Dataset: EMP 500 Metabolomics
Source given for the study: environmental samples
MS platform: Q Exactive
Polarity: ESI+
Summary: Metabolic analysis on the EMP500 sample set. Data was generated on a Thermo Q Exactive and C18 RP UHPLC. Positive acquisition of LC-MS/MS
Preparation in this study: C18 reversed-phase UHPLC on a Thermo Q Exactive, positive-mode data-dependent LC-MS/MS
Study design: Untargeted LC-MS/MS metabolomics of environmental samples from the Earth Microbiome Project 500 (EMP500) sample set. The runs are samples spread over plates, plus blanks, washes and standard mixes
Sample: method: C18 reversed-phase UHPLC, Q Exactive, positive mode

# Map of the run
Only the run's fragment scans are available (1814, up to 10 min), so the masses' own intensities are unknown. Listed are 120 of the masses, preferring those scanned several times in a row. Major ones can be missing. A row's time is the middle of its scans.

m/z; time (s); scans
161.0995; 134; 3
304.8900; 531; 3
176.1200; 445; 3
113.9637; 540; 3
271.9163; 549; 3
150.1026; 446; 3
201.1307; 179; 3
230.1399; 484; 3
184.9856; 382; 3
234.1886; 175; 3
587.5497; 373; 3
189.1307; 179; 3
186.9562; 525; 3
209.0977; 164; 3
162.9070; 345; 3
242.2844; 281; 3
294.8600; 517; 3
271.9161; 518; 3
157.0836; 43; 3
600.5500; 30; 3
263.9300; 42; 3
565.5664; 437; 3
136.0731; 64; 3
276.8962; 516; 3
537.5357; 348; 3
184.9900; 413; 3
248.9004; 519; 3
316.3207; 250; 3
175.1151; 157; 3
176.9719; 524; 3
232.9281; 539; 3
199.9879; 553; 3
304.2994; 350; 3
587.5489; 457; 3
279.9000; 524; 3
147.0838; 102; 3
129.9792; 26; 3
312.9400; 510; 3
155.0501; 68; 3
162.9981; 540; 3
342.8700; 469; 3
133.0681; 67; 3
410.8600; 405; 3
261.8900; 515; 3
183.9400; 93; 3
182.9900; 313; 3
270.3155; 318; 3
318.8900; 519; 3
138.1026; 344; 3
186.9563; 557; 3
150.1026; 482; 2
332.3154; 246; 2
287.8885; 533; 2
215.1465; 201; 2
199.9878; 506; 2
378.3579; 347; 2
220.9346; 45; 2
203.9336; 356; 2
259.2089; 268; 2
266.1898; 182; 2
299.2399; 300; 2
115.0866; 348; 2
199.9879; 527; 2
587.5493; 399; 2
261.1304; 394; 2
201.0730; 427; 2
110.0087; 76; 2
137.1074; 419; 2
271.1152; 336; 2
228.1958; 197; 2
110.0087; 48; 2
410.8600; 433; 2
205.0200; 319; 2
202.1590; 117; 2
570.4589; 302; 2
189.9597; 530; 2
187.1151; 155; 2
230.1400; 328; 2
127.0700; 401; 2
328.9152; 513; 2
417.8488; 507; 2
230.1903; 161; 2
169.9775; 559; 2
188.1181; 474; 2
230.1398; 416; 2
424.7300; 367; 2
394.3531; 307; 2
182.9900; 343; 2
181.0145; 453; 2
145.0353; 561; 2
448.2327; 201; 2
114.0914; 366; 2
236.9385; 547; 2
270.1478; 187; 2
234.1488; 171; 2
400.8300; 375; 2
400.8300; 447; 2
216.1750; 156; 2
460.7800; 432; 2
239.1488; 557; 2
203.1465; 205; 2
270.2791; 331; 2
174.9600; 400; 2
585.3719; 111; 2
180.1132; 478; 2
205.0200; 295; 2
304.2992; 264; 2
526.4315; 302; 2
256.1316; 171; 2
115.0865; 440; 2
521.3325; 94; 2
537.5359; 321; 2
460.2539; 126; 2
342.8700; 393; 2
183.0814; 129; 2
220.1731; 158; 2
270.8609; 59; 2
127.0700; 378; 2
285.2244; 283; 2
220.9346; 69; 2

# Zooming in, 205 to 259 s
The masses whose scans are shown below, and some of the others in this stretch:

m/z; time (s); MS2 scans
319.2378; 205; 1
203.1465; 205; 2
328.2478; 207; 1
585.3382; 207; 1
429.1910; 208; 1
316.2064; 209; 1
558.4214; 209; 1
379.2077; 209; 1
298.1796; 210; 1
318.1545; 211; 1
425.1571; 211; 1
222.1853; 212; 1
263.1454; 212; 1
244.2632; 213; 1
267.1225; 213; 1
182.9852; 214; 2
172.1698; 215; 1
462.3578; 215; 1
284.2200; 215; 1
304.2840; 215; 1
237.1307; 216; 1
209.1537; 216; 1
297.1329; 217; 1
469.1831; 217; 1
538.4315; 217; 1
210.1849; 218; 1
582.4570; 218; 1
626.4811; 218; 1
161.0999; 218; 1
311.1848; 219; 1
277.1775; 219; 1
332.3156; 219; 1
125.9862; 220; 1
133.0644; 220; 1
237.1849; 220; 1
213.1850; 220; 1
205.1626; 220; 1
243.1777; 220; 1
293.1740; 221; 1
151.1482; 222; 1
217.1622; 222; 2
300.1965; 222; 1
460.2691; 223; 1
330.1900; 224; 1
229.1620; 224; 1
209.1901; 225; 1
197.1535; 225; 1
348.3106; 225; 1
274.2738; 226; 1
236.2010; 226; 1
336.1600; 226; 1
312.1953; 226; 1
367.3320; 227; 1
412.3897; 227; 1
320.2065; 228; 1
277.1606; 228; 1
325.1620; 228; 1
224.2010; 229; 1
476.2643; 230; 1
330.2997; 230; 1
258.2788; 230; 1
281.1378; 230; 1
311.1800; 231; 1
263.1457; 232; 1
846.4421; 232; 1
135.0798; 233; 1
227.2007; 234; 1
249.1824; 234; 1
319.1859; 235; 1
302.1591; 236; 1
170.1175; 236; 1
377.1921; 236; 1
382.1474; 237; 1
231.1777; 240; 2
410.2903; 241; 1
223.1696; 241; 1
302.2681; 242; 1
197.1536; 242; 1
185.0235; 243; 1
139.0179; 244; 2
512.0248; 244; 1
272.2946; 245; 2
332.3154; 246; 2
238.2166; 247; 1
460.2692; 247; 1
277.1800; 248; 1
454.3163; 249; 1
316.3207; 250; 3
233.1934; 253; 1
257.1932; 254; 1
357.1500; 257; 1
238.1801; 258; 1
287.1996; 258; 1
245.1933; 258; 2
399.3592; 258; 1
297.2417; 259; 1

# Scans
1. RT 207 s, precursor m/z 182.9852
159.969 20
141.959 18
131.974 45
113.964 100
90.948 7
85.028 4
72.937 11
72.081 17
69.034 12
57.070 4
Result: Likely inorganic or metal-containing ion. (p = 0.80)

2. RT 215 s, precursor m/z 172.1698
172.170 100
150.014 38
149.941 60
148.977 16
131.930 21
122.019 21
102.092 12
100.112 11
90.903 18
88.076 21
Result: Ion C10H22NO+, likely [M+H]+ of C10H21NO; structure open. Some main peaks are unassigned, so the spectrum may be mixed.

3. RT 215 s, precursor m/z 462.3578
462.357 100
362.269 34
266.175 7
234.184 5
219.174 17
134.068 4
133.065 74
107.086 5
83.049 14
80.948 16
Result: Best ion formula, uncertain: C28H48NO4+. (p = 0.78).
Candidates for C28H47NO4 [M+H]+, with the chance of each: CC(C)(C)c1cc(CCC(=O)OCCN2C(C)(C)CC(O)CC2(C)C)cc(C(C)(C)C)c1O (in silico), p=0.10; CCCCc1cc(CCC(=O)OCCN2C(C)(C)CC(O)CC2(C)C)cc(CCCC)c1O, p=0.10; CC(C)(C)c1cc(CCC(=O)OC2CC(C)(C)N(CCO)C(C)(C)C2)cc(C(C)(C)C)c1O, p=0.05; something else, p=0.75
Peak assignments: m/z 83.049 C5H7O+; m/z 107.086 C8H11+; m/z 133.065 C9H9O+; m/z 219.174 C15H23O+; m/z 266.175 C15H24NO3+; m/z 362.269 C22H36NO3+; m/z 462.357 C28H48NO4+ (precursor)

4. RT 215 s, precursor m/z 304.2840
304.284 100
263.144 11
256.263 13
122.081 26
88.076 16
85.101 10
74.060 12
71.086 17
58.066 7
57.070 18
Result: Ion C17H38NO3+, likely [M+H]+ of C17H37NO3; structure open. (p = 0.81).
Candidates for C17H37NO3 [M+H]+, with the chance of each: N,N-bis(2-hydroxyethyl)tridecan-1-amine oxide, CCCCCCCCCCCCC[N+]([O-])(CCO)CCO, p=0.49; something else, p=0.51
Peak assignments: m/z 57.070 C4H9+; m/z 58.066 C3H8N+; m/z 71.086 C5H11+; m/z 74.060 C3H8NO+; m/z 85.101 C6H13+; m/z 88.076 C4H10NO+; m/z 122.081 C4H12NO3+; m/z 256.263 C16H34NO+ (loss of CH4O2); m/z 304.284 C17H38NO3+ (precursor)

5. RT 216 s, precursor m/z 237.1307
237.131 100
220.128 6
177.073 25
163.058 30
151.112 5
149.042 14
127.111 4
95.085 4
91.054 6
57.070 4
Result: Ion C14H21OS+, likely [M+H]+ of C14H20OS; structure open. (p = 0.78).
Peak assignments: m/z 57.070 C4H9+; m/z 91.054 C7H7+; m/z 95.085 C7H11+; m/z 127.111 C8H15O+; m/z 149.042 C9H9S+ (loss of C5H12O); m/z 151.112 C10H15O+ (loss of C4H6S); m/z 163.058 C10H11S+ (loss of C4H10O); m/z 177.073 C11H13S+ (loss of C3H8O); m/z 220.128 C14H20S+•; m/z 237.131 C14H21OS+ (precursor)

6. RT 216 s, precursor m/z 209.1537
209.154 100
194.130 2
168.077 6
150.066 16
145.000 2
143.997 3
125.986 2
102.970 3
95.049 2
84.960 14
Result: The ion is C13H21O2+. A better scan would help confirm this.

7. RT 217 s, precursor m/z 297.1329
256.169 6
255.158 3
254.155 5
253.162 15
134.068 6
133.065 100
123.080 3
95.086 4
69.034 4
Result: Ion C15H21O6+, likely [M+H]+ of C15H20O6; structure open. (p = 0.90).
Peak assignments: m/z 69.034 C4H5O+; m/z 133.065 C9H9O+

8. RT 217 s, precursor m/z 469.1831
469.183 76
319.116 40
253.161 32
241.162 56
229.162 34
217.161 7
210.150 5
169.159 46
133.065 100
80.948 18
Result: Best ion formula, uncertain: C24H30NaO8+. A better scan would help confirm this. (p = 0.80).
Peak assignments: m/z 133.065 C9H9O+; m/z 169.159 C11H21O+; m/z 319.116 C15H20NaO6+; m/z 469.183 C24H30NaO8+ (precursor)

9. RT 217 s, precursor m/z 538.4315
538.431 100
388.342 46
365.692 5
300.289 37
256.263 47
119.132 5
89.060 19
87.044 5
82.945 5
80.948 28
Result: Best ion formula, uncertain: C28H60NO8+. (p = 0.52).
Candidates for C28H59NO8 [M+H]+, with the chance of each: CCCCCCCCCCCCCON(C)CCOCCOCCOCCOCCOCCOCCO, p=0.18; something else, p=0.82
Peak assignments: m/z 87.044 C4H7O2+; m/z 256.263 C16H34NO+; m/z 300.289 C18H38NO2+; m/z 388.342 C22H46NO4+; m/z 538.431 C28H60NO8+ (precursor)

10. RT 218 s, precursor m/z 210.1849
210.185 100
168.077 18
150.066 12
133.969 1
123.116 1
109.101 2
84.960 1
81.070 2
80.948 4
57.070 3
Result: The ion is C13H24NO+.

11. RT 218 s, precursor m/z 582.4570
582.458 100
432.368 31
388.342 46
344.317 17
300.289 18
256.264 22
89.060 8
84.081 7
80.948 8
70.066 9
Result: Formula candidates: C30H64NO9+, score 0.56. Under C30H64NO9+: peaks explained: 432.368 C24H50NO5+, 388.342 C22H46NO4+, 344.317 C20H42NO3+, 300.289 C18H38NO2+, 256.264 C16H34NO+, 89.060 C4H9O2+.

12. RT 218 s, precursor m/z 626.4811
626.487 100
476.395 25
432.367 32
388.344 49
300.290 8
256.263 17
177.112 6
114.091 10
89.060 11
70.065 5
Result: Fragments with one fitting formula: 89.060 C4H9O2+, 70.065 C4H8N+. Commonly read as 89.060 (polyethylene glycol unit), though other structures fit.

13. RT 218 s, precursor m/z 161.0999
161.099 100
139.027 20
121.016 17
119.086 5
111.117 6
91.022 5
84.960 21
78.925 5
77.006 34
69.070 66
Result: Ion C8H17OS+, likely [M+H]+ of C8H16OS; structure open. A better scan would help confirm this. (p = 0.79).
Candidates for C8H16OS [M+H]+, with the chance of each: 1-sulfinyloctane, CCCCCCCC=S=O, p=0.20; 3-butyl-1-oxido-2,3,4,5-tetrahydrothiophen-1-ium, CCCCC1CC[S+]([O-])C1, p=0.04; 2,4,6-trimethylthiane 1-oxide, CC1CC(C)S(=O)C(C)C1, p=0.03; something else, p=0.73
Peak assignments: m/z 69.070 C5H9+ (loss of C3H8OS); m/z 77.006 C2H5OS+ (loss of C6H12); m/z 91.022 C3H7OS+ (loss of C5H10); m/z 111.117 C8H15+ (loss of H2OS); m/z 161.099 C8H17OS+ (precursor)

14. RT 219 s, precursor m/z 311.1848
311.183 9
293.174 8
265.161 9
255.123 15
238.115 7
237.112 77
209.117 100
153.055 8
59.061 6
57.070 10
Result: Ion C17H27O5+, likely [M+H]+ of C17H26O5; structure open. (p = 0.81).
Peak assignments: m/z 57.070 C4H9+; m/z 153.055 C8H9O3+; m/z 209.117 C12H17O3+; m/z 237.112 C13H17O4+ (loss of C4H10O); m/z 255.123 C13H19O5+ (loss of C4H8); m/z 293.174 C17H25O4+ (loss of H2O); m/z 311.183 C17H27O5+ (precursor)

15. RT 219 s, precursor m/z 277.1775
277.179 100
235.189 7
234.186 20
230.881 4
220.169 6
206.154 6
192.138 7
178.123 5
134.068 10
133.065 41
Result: The ion is C15H26NaO3+. This ion alone may not settle the call.

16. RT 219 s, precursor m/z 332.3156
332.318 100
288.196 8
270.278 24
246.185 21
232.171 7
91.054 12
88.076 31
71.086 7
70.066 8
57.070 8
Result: Best ion formula, uncertain: C19H42NO3+. (p = 0.88).
Peak assignments: m/z 57.070 C4H9+; m/z 70.066 C4H8N+; m/z 71.086 C5H11+; m/z 88.076 C4H10NO+; m/z 91.054 C7H7+; m/z 270.278 C17H36NO+ (loss of C2H6O2); m/z 332.318 C19H42NO3+ (precursor)

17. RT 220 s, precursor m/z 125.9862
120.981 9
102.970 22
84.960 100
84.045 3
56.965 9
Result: Probably not a sample metabolite as such: calcium adduct ion, CaC3H4NO2+. (p = 0.65)

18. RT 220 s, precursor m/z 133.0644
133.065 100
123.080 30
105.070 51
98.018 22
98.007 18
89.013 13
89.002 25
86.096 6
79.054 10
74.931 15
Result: Losses from the precursor: CO to 105.070. Fragments with one fitting formula: 105.070 C8H9+, 86.096 C5H12N+, 79.054 C6H7+.

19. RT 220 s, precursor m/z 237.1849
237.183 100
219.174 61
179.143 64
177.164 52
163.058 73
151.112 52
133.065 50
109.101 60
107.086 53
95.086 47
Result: Losses from the precursor: H2O to 219.174, C2H4O2 to 177.164. Fragments with one fitting formula: 109.101 C8H13+, 107.086 C8H11+, 95.086 C7H11+.

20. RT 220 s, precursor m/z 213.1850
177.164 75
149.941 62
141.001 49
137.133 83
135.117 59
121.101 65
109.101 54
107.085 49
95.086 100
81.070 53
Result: Ion C13H25O2+, likely [M+H]+ of C13H24O2; structure open. (p = 0.88).
Peak assignments: m/z 81.070 C6H9+; m/z 95.086 C7H11+; m/z 107.085 C8H11+; m/z 109.101 C8H13+; m/z 135.117 C10H15+; m/z 137.133 C10H17+ (loss of C3H8O2); m/z 177.164 C13H21+ (loss of 2 H2O)

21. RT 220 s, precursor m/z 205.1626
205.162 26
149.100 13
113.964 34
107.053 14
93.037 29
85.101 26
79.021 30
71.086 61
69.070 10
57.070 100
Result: Ion C11H25OS+, likely [M+H]+ of C11H24OS; structure open. (p = 0.90).
Peak assignments: m/z 57.070 C4H9+; m/z 69.070 C5H9+; m/z 71.086 C5H11+; m/z 79.021 C2H7OS+; m/z 85.101 C6H13+; m/z 93.037 C3H9OS+; m/z 107.053 C4H11OS+ (loss of C7H14); m/z 149.100 C7H17OS+ (loss of C4H8); m/z 205.162 C11H25OS+ (precursor)

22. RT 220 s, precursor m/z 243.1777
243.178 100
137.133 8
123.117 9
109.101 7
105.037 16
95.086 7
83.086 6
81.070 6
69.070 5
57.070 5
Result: Best ion formula, uncertain: C14H27OS+. (p = 0.51).
Peak assignments: m/z 57.070 C4H9+; m/z 69.070 C5H9+; m/z 81.070 C6H9+; m/z 83.086 C6H11+; m/z 95.086 C7H11+; m/z 105.037 C4H9OS+; m/z 109.101 C8H13+; m/z 123.117 C9H15+; m/z 137.133 C10H17+; m/z 243.178 C14H27OS+ (precursor)

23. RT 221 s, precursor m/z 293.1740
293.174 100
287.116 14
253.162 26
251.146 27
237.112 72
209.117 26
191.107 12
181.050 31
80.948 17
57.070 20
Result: Comes out with scan 14, and together they fit one molecule, C17H26O5, as [M+H]+ there and [M+H-H2O]+ here. That would make the ion C17H25O4+.
Peak assignments: m/z 57.070 C4H9+; m/z 181.050 C9H9O4+; m/z 191.107 C12H15O2+; m/z 209.117 C12H17O3+ (loss of C5H8O); m/z 237.112 C13H17O4+ (loss of C4H8); m/z 293.174 C17H25O4+ (precursor)

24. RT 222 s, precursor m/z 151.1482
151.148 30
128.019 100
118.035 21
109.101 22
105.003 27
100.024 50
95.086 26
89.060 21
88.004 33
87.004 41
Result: The ion is C11H19+. A better scan would help confirm this. Some main peaks are unassigned, so the spectrum may be mixed.

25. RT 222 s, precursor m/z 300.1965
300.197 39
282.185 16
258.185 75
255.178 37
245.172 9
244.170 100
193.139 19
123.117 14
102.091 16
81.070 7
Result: Ion C19H26NO2+, likely [M+H]+ of C19H25NO2; structure open. (p = 0.80).
Peak assignments: m/z 81.070 C6H9+; m/z 102.091 C5H12NO+; m/z 123.117 C9H15+; m/z 244.170 C16H22NO+ (loss of C3H4O); m/z 258.185 C17H24NO+ (loss of C2H2O); m/z 282.185 C19H24NO+ (loss of H2O); m/z 300.197 C19H26NO2+ (precursor)

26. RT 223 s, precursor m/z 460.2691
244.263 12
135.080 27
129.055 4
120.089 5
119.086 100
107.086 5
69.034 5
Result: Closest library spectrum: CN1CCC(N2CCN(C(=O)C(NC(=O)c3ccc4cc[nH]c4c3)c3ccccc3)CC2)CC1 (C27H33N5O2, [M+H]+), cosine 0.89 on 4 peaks; too weak to name it. Formula candidates: C26H38NO6+, score 0.57. Under C26H38NO6+: peaks explained: 135.080 C9H11O+, 119.086 C9H11+, 107.086 C8H11+, 69.034 C4H5O+.

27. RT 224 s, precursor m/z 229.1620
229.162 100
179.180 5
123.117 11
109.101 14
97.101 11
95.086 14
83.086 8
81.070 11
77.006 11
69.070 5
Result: Ion C13H25OS+, likely [M+H]+ of C13H24OS; structure open. (p = 0.81).
Peak assignments: m/z 69.070 C5H9+; m/z 77.006 C2H5OS+; m/z 81.070 C6H9+; m/z 83.086 C6H11+; m/z 95.086 C7H11+; m/z 97.101 C7H13+; m/z 109.101 C8H13+; m/z 123.117 C9H15+; m/z 179.180 C13H23+ (loss of H2OS); m/z 229.162 C13H25OS+ (precursor)

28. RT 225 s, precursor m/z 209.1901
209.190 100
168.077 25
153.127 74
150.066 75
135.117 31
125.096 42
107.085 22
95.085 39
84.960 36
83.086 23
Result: The ion is C14H25O+. (p = 1.00).
Candidates for C14H26O2 [M+H-H2O]+, with the chance of each: 2,4,7,9-Tetramethyl-5-decyne-4,7-diol, CC(C)CC(C)(O)C#CC(C)(O)CC(C)C, p=0.29; something else, p=0.71
Peak assignments: m/z 83.086 C6H11+; m/z 95.085 C7H11+; m/z 107.085 C8H11+; m/z 125.096 C8H13O+ (loss of C6H12); m/z 135.117 C10H15+ (loss of C4H10O); m/z 153.127 C10H17O+ (loss of C4H8); m/z 209.190 C14H25O+ (precursor)

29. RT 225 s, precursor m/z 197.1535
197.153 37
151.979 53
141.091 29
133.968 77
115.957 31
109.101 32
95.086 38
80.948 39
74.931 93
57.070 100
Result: Ion C12H21O2+, likely [M+H]+ of C12H20O2; structure open.

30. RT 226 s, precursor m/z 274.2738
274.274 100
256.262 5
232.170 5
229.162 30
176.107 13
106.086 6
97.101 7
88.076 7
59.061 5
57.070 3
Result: Best ion formula, uncertain: C16H36NO2+.

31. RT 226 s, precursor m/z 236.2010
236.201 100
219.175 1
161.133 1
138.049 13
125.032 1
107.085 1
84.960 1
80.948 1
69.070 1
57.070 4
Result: Best ion formula, uncertain: C15H26NO+.

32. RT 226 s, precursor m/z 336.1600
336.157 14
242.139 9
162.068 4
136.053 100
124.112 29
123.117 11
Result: Fragments with one fitting formula: 124.112 C8H14N+, 123.117 C9H15+.

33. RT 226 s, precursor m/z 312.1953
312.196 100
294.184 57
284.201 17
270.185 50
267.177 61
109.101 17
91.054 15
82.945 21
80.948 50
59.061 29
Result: Best ion formula, uncertain: C20H26NO2+. A better scan would help confirm this. (p = 0.68).
Peak assignments: m/z 91.054 C7H7+; m/z 109.101 C8H13+; m/z 270.185 C18H24NO+ (loss of C2H2O); m/z 284.201 C19H26NO+ (loss of CO); m/z 294.184 C20H24NO+ (loss of H2O); m/z 312.196 C20H26NO2+ (precursor)

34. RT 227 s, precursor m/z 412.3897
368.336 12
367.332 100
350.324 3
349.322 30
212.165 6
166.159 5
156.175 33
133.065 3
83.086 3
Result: Best ion formula, uncertain: C24H50N3O2+. (p = 0.60).
Peak assignments: m/z 156.175 C10H22N+; m/z 166.159 C11H20N+; m/z 212.165 C12H22NO2+; m/z 349.322 C22H41N2O+; m/z 367.332 C22H43N2O2+ (loss of C2H7N)

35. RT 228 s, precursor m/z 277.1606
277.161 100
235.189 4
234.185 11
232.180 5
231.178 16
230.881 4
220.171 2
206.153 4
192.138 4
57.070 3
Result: Best ion formula, uncertain: C15H26NaOS+. This ion alone may not settle the call.

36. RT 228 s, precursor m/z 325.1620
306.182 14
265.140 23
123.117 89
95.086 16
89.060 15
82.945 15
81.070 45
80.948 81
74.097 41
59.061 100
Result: The ion is C15H26NaO6+. A better scan would help confirm this.

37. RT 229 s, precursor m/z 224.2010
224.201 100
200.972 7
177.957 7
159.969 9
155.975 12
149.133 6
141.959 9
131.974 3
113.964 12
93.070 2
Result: Likely inorganic or metal-containing ion. (p = 0.80)

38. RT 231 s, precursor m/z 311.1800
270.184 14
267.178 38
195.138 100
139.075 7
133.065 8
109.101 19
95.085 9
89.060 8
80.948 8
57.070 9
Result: Fragments with one fitting formula: 109.101 C8H13+, 95.085 C7H11+, 89.060 C4H9O2+, 57.070 C4H9+.

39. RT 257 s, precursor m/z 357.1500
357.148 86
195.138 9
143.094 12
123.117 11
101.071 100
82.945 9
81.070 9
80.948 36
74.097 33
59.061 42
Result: Fragments with one fitting formula: 123.117 C9H15+, 101.071 C4H9N2O+, 81.070 C6H9+, 74.097 C4H12N+, 59.061 C2H7N2+.

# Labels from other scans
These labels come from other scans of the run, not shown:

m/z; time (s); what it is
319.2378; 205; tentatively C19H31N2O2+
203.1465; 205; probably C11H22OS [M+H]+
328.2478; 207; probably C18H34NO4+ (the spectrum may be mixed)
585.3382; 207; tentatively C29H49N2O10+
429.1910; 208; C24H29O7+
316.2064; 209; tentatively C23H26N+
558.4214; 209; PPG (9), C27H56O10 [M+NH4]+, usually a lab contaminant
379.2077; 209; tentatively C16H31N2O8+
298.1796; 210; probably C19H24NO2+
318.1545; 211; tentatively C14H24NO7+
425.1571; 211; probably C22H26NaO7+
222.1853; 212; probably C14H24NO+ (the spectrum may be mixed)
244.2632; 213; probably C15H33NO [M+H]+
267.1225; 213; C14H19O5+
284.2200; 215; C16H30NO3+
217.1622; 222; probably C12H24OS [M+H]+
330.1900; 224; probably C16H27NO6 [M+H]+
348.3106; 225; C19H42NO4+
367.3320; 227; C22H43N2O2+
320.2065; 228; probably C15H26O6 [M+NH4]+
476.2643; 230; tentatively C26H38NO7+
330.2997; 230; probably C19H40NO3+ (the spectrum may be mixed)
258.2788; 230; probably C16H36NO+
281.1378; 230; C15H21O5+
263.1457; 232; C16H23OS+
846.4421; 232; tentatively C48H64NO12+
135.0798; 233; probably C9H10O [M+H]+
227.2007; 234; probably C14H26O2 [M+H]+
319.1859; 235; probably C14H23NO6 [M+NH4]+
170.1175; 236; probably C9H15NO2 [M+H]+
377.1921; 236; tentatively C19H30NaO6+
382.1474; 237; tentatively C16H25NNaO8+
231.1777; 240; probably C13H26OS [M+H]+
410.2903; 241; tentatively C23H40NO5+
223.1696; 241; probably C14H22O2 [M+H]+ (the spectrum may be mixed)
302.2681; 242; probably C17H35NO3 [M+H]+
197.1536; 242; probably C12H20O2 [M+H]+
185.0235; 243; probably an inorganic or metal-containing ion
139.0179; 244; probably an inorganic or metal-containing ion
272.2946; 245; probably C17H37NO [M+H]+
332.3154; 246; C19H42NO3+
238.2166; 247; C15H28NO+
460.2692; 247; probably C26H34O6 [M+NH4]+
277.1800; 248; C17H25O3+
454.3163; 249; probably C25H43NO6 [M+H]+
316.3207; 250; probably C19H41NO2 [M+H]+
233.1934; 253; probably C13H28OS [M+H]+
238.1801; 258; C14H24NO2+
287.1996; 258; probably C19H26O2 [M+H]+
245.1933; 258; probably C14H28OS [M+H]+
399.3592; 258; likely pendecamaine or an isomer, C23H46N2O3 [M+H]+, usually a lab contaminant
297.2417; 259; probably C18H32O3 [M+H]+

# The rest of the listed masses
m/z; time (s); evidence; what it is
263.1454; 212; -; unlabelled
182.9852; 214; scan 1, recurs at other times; probably an inorganic or metal-containing ion (perhaps background, or a peak's tail)
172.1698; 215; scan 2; probably C10H21NO [M+H]+ (the spectrum may be mixed)
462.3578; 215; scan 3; tentatively C28H48NO4+
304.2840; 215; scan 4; probably C17H37NO3 [M+H]+
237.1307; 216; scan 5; probably C14H20OS [M+H]+
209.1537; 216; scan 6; probably C13H21O2+
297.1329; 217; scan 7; probably C15H20O6 [M+H]+
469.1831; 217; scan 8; tentatively C24H30NaO8+
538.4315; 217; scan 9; tentatively C28H60NO8+
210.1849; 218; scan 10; probably C13H24NO+
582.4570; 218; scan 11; unlabelled
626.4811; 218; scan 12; unlabelled
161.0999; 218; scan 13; probably C8H16OS [M+H]+
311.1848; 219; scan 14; probably C17H26O5 [M+H]+
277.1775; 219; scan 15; probably C15H26NaO3+
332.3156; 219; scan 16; tentatively C19H42NO3+
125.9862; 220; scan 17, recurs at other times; probably a calcium adduct ion (perhaps background, or a peak's tail)
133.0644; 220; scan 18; unlabelled
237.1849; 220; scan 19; unlabelled
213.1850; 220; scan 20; probably C13H24O2 [M+H]+
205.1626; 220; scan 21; probably C11H24OS [M+H]+
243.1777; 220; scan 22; tentatively C14H27OS+
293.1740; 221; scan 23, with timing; probably [M+H-H2O]+ of the molecule that gives 311.1848 (C17H26O5)
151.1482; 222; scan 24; probably C11H19+ (the spectrum may be mixed)
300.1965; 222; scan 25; probably C19H25NO2 [M+H]+
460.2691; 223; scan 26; unlabelled
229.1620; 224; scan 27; probably C13H24OS [M+H]+
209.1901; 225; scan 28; C14H25O+
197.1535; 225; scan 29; probably C12H20O2 [M+H]+
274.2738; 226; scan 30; tentatively C16H36NO2+
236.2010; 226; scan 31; tentatively C15H26NO+
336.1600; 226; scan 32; unlabelled
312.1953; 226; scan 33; tentatively C20H26NO2+
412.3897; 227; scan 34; tentatively C24H50N3O2+
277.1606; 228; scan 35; tentatively C15H26NaOS+
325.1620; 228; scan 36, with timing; probably [M+Na]+ of the molecule that gives 320.2065 (C15H26O6)
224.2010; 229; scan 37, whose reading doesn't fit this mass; unlabelled
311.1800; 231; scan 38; unlabelled
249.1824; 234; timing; probably [M+Na]+ of the molecule that gives 227.2007 (C14H26O2)
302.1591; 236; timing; probably [M+H]+ of the molecule that gives 319.1859 (C14H23NO6)
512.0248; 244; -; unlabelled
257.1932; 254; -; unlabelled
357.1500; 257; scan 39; unlabelled

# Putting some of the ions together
- At 219 s, 2 masses probably come from one molecule, C17H26O5: 311.1848 [M+H]+ and 293.1740 [M+H-H2O]+.
- At 228 s, 2 masses probably come from one molecule, C15H26O6: 320.2065 [M+NH4]+ and 325.1620 [M+Na]+.
- At 234 s, 2 masses probably come from one molecule, C14H26O2: 227.2007 [M+H]+ and 249.1824 [M+Na]+.
- At 235 s, 2 masses probably come from one molecule, C14H23NO6: 319.1859 [M+NH4]+ and 302.1591 [M+H]+.